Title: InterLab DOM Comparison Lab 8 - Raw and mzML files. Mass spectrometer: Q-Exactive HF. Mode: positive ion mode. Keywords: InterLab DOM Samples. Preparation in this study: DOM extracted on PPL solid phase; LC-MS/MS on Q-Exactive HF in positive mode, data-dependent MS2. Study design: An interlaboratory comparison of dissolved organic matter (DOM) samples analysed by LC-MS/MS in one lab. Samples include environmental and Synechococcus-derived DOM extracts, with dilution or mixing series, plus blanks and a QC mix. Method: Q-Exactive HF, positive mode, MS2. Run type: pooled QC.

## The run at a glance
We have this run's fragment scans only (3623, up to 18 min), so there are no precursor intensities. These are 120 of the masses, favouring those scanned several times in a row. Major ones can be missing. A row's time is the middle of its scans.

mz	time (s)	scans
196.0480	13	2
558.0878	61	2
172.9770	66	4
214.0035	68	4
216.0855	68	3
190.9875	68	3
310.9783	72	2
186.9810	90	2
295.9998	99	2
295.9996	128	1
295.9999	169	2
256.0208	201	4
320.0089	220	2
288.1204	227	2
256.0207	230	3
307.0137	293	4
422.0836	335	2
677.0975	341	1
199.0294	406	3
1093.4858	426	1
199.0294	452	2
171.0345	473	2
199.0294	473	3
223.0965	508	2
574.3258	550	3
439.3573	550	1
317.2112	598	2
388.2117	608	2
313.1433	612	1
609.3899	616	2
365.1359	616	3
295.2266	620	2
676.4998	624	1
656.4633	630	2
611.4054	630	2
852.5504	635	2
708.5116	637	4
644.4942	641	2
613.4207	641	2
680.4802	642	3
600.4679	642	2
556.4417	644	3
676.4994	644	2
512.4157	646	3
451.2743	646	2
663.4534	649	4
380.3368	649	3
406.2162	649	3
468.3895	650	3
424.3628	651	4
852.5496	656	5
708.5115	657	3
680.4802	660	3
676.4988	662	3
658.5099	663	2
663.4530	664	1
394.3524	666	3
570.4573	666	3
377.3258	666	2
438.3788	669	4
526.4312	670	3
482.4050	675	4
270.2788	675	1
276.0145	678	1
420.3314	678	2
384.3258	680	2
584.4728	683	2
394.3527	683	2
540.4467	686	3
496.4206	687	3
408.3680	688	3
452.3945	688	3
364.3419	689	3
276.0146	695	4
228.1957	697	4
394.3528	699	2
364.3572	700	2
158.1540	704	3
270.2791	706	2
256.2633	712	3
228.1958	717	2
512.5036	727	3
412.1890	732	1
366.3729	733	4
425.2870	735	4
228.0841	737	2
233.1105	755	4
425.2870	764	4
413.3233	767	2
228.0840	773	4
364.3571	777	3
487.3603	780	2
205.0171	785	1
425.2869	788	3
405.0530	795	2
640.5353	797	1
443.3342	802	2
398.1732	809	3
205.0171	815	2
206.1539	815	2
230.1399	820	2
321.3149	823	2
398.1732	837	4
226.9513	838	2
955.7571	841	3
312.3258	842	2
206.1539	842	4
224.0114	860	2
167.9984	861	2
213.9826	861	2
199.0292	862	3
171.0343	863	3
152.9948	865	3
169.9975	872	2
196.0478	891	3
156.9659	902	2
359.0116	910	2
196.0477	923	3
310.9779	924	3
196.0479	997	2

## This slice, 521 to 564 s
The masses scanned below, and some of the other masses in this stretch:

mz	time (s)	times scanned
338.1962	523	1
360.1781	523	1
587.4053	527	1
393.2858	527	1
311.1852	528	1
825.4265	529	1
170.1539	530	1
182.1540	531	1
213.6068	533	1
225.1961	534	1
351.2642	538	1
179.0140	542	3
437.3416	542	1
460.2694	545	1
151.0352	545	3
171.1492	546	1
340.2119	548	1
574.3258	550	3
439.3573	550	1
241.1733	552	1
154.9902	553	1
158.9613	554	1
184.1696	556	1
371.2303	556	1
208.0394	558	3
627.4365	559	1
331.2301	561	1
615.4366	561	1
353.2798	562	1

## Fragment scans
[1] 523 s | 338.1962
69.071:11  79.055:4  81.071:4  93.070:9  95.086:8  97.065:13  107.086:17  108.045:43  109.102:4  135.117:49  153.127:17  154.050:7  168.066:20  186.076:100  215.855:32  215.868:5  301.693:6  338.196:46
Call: Likely formula C18H27NO5 ([M+H]+, ion C18H28NO5+).
Peaks:
338.196: C18H28NO5+ (precursor)
186.076: C8H12NO4+
168.066: C8H10NO3+
154.050: C7H8NO3+
153.127: C10H17O+
135.117: C10H15+
109.102: C8H13+
108.045: C6H6NO+
107.086: C8H11+
97.065: C6H9O+
95.086: C7H11+
93.070: C7H9+
81.071: C6H9+
79.055: C6H7+
69.071: C5H9+

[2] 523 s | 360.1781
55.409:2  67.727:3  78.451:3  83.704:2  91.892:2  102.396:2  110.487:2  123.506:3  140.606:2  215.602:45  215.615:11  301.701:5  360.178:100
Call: Appears at about the same time as scan 1, and together they fit one molecule, C18H27NO5, as [M+H]+ there and [M+Na]+ here. The ion is then C18H27NNaO5+.

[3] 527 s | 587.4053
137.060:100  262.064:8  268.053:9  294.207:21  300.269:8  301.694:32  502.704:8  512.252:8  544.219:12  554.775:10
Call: Composition C34H55N2O6+; not identified further. Class: Phenols.
Peaks:
300.269: C21H34N+
294.207: C17H28NO3+
137.060: C8H9O2+

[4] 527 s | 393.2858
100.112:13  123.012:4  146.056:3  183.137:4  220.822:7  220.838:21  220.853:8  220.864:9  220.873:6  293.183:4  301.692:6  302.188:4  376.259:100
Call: Ion formula probably C21H37N4O3+.

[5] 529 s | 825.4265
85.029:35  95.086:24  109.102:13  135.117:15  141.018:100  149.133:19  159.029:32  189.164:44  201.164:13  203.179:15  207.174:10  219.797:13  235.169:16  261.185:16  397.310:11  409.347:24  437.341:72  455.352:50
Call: Likely formula C42H64O16 ([M+H]+, ion C42H65O16+). Class: Prenol lipids.
Peaks:
455.352: C30H47O3+
437.341: C30H45O2+
409.347: C29H45O+
397.310: C27H41O2+
261.185: C17H25O2+
235.169: C15H23O2+
207.174: C14H23O+
203.179: C15H23+
201.164: C15H21+
189.164: C14H21+
159.029: C6H7O5+
149.133: C11H17+
141.018: C6H5O4+
135.117: C10H15+
109.102: C8H13+
95.086: C7H11+
85.029: C4H5O2+

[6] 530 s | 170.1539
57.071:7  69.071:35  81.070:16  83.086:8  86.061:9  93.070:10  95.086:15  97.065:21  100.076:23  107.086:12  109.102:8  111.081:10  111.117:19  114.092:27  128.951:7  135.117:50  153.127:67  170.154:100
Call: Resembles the [M+H-H2O]+ spectrum of 10-Hydroxydecanoic acid (O=C(O)CCCCCCCCCO, m/z 171.1380); the precursor differs by +HN -O. (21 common, 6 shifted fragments) Ion formula C10H20NO+. Likely change: O replaced by NH (such as acid to amide). The scaffold is a hypothesis.
Peaks:
170.154: C10H20NO+ (precursor)
153.127: C10H17O+ loss of NH3
135.117: C10H15+ loss of H2O + NH3
114.092: C6H12NO+ loss of C4H8
111.117: C8H15+ loss of C2H5NO
111.081: C7H11O+ loss of C3H9N
109.102: C8H13+ loss of C2H7NO
107.086: C8H11+
100.076: C5H10NO+ loss of C5H10
97.065: C6H9O+ loss of C4H11N
95.086: C7H11+ loss of C3H9NO
93.070: C7H9+
83.086: C6H11+ loss of C4H9NO
81.070: C6H9+ loss of C4H11NO
69.071: C5H9+
57.071: C4H9+

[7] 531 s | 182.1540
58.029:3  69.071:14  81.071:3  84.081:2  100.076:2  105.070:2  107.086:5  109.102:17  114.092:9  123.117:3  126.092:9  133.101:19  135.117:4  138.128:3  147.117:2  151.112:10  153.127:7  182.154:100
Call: Likely formula C11H19NO ([M+H]+, ion C11H20NO+).
Peaks:
182.154: C11H20NO+ (precursor)
153.127: C10H17O+ loss of CH3N
151.112: C10H15O+ loss of CH5N
147.117: C11H15+ loss of H2O + NH3
138.128: C9H16N+ loss of C2H4O
135.117: C10H15+ loss of CH5NO
133.101: C10H13+
126.092: C7H12NO+ loss of C4H8
123.117: C9H15+ loss of C2H5NO
114.092: C6H12NO+ loss of C5H8
109.102: C8H13+ loss of C3H7NO
107.086: C8H11+ loss of C3H9NO
105.070: C8H9+
100.076: C5H10NO+ loss of C6H10
84.081: C5H10N+ loss of C6H10O
81.071: C6H9+
69.071: C5H9+
58.029: C2H4NO+

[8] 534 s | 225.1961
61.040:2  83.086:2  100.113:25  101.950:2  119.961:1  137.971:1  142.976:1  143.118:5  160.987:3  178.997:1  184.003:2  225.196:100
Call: [M+H]+ of C13H24N2O: Dicyclohexylurea, O=C(NC1CCCCC1)NC1CCCCC1, or an isomer much like it.
Peaks:
225.196: C13H25N2O+ (precursor)
143.118: C7H15N2O+ loss of C6H10
100.113: C6H14N+
83.086: C6H11+
Chance of each structure for C13H24N2O [M+H]+:
Dicyclohexylurea, O=C(NC1CCCCC1)NC1CCCCC1, p=0.47
other, p=0.53

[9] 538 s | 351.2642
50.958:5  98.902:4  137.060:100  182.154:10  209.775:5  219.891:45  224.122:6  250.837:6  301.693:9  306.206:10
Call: Ion formula probably C20H35N2O3+.
Peaks:
182.154: C11H20NO+
137.060: C8H9O2+

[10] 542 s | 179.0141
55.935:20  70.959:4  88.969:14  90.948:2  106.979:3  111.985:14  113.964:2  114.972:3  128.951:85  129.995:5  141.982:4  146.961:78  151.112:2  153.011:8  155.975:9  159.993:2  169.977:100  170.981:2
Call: Likely inorganic or metal-containing ion.

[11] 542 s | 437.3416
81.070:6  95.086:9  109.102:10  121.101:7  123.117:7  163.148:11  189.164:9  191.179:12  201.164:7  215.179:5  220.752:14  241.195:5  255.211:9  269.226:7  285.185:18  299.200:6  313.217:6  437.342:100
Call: Composition C30H45O2+; not identified further. Class: Prenol lipids.
Peaks:
437.342: C30H45O2+ (precursor)
313.217: C21H29O2+
299.200: C20H27O2+
285.185: C19H25O2+
269.226: C20H29+
255.211: C19H27+
241.195: C18H25+
215.179: C16H23+
201.164: C15H21+
191.179: C14H23+
189.164: C14H21+
163.148: C12H19+
123.117: C9H15+
121.101: C9H13+
109.102: C8H13+
95.086: C7H11+
81.070: C6H9+

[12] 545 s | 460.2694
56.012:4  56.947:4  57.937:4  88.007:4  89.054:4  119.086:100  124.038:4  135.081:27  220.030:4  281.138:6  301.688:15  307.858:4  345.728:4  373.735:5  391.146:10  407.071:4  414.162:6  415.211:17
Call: Candidate ion formulas, none certain: C26H38NO6+, score 0.42.

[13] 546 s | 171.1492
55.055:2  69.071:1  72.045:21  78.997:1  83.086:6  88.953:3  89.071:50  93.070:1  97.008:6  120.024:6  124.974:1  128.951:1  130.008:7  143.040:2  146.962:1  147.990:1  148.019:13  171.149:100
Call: Likely formula C9H18N2O ([M+H]+, ion C9H19N2O+).
Peaks:
171.149: C9H19N2O+ (precursor)
89.071: C3H9N2O+ loss of C6H10
83.086: C6H11+ loss of C3H8N2O
72.045: C3H6NO+ loss of C6H13N
Chance of each structure for C9H18N2O [M+H]+:
3-Cyclohexyl-1,1-dimethylurea, CN(C)C(=O)NC1CCCCC1, p=0.21
other, p=0.79

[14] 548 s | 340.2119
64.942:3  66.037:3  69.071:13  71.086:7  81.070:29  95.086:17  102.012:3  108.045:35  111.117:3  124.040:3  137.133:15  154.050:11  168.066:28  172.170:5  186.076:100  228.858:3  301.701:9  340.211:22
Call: Likely formula C18H29NO5 ([M+H]+, ion C18H30NO5+).
Peaks:
340.211: C18H30NO5+ (precursor)
186.076: C8H12NO4+
172.170: C10H22NO+
168.066: C8H10NO3+
154.050: C7H8NO3+
137.133: C10H17+
108.045: C6H6NO+
95.086: C7H11+
81.070: C6H9+
71.086: C5H11+
69.071: C5H9+

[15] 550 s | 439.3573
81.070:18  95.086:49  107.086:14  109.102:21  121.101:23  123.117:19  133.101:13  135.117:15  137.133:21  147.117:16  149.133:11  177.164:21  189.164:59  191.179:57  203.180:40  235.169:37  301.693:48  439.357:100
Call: Composition C30H47O2+; not identified further. Class: Prenol lipids.
Peaks:
439.357: C30H47O2+ (precursor)
235.169: C15H23O2+
203.180: C15H23+
191.179: C14H23+
189.164: C14H21+
177.164: C13H21+
149.133: C11H17+
147.117: C11H15+
137.133: C10H17+
135.117: C10H15+
133.101: C10H13+
123.117: C9H15+
121.101: C9H13+
109.102: C8H13+
107.086: C8H11+
95.086: C7H11+
81.070: C6H9+

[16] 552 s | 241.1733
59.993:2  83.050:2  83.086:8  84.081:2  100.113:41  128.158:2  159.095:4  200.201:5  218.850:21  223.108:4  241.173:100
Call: [M+H]+ of C13H24N2S, probably N,N'-Dicyclohexylthiourea, S=C(NC1CCCCC1)NC1CCCCC1. Class: Thioureas.
Peaks:
241.173: C13H25N2S+ (precursor)
159.095: C7H15N2S+ loss of C6H10
100.113: C6H14N+
83.086: C6H11+
Chance of each structure for C13H24N2S [M+H]+:
N,N'-Dicyclohexylthiourea, S=C(NC1CCCCC1)NC1CCCCC1, p=0.73
other, p=0.27

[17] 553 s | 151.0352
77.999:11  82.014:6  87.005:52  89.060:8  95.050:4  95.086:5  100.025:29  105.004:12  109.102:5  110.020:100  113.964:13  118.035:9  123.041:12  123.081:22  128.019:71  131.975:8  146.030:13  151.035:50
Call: Precursor loses CO to 123.041.

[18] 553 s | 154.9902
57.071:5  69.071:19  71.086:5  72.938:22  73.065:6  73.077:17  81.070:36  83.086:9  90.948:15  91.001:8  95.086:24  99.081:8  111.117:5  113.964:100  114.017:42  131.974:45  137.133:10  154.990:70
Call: Probably not a sample metabolite as such: iron adduct ion, FeC4H7N2O+.

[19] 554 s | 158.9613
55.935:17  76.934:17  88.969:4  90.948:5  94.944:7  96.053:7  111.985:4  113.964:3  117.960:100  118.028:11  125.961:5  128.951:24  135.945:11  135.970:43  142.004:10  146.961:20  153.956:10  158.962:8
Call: Likely salt cluster ion.

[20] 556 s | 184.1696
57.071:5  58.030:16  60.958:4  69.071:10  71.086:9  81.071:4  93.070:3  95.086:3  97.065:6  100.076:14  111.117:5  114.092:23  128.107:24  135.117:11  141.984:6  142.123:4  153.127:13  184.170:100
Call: Likely the lipid FA 10:1 amide of methylamine (C11H21NO, [M+H]+).
Peaks:
184.170: C11H22NO+ (precursor)
153.127: C10H17O+ loss of CH5N
142.123: C8H16NO+ loss of C3H6
135.117: C10H15+
128.107: C7H14NO+ loss of C4H8
114.092: C6H12NO+ loss of C5H10
111.117: C8H15+ loss of C3H7NO
100.076: C5H10NO+ loss of C6H12
97.065: C6H9O+ loss of C5H13N
95.086: C7H11+ loss of C4H11NO
93.070: C7H9+
81.071: C6H9+
71.086: C5H11+
69.071: C5H9+
58.030: C2H4NO+
57.071: C4H9+

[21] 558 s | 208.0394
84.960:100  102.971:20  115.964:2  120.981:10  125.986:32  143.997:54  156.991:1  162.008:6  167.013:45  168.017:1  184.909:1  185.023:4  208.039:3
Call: Probably not a sample metabolite as such: calcium adduct ion, CaC7H10N3O2+.

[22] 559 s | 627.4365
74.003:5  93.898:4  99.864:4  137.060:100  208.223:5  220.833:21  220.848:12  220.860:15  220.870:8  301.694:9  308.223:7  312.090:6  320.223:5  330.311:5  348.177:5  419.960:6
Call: Candidate ion formulas, none certain: C37H59N2O6+, score 0.14.

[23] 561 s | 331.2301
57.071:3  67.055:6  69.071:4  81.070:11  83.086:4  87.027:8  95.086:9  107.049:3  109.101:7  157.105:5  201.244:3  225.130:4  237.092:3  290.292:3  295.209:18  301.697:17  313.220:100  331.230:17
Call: Ion formula probably C18H35O3S+.
Peaks:
331.230: C18H35O3S+ (precursor)
313.220: C18H33O2S+ loss of H2O
295.209: C18H31OS+ loss of 2 H2O
157.105: C9H17S+
109.101: C8H13+
95.086: C7H11+
87.027: C4H7S+
81.070: C6H9+
67.055: C5H7+

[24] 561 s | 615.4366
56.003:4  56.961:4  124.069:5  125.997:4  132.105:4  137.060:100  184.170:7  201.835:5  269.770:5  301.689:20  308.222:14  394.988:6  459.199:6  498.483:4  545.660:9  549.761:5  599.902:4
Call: Candidate ion formulas, none certain: C36H59N2O6+, score 0.14.

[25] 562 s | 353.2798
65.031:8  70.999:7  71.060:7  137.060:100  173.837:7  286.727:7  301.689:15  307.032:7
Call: Candidate ion formulas, none certain: C20H37N2O3+, score 0.58. If right, neutral C20H36N2O3, [M+H]+. If C20H37N2O3+: peaks explained: 137.060 C8H9O2+, 71.060 C3H7N2+.

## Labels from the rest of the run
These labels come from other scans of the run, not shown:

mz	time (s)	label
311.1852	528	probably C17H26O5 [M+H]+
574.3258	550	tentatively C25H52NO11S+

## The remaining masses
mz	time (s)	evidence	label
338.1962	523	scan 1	probably C18H27NO5 [M+H]+
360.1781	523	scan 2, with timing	probably [M+Na]+ of the molecule that gives 338.1962 (C18H27NO5)
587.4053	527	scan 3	C34H55N2O6+
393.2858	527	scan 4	tentatively C21H37N4O3+
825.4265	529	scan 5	probably C42H64O16 [M+H]+
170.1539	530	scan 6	C10H20NO+
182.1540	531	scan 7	probably C11H19NO [M+H]+
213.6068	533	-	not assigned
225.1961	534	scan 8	Dicyclohexylurea or an isomer, C13H24N2O [M+H]+, usually a lab contaminant
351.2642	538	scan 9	tentatively C20H35N2O3+
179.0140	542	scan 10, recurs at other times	probably an inorganic or metal-containing ion (perhaps background, or a peak's tail)
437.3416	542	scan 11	C30H45O2+
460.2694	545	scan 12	not assigned
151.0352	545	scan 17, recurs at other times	not assigned (perhaps background, or a peak's tail)
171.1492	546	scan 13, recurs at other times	probably C9H18N2O [M+H]+ (perhaps background, or a peak's tail)
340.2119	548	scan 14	probably C18H29NO5 [M+H]+
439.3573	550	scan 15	C30H47O2+
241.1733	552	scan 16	likely N,N'-Dicyclohexylthiourea, C13H24N2S [M+H]+, usually a lab contaminant
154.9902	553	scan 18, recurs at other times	probably an iron adduct ion (perhaps background, or a peak's tail)
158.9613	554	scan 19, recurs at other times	probably a salt cluster ion (perhaps background, or a peak's tail)
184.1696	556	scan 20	likely FA 10:1 amide of methylamine, C11H21NO [M+H]+
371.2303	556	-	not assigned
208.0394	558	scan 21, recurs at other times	probably a calcium adduct ion (perhaps background, or a peak's tail)
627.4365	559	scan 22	not assigned
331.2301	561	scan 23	tentatively C18H35O3S+
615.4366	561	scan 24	not assigned
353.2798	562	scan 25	not assigned

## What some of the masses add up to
- At 523 s, 2 masses probably come from one molecule, C18H27NO5: 338.1962 [M+H]+ and 360.1781 [M+Na]+.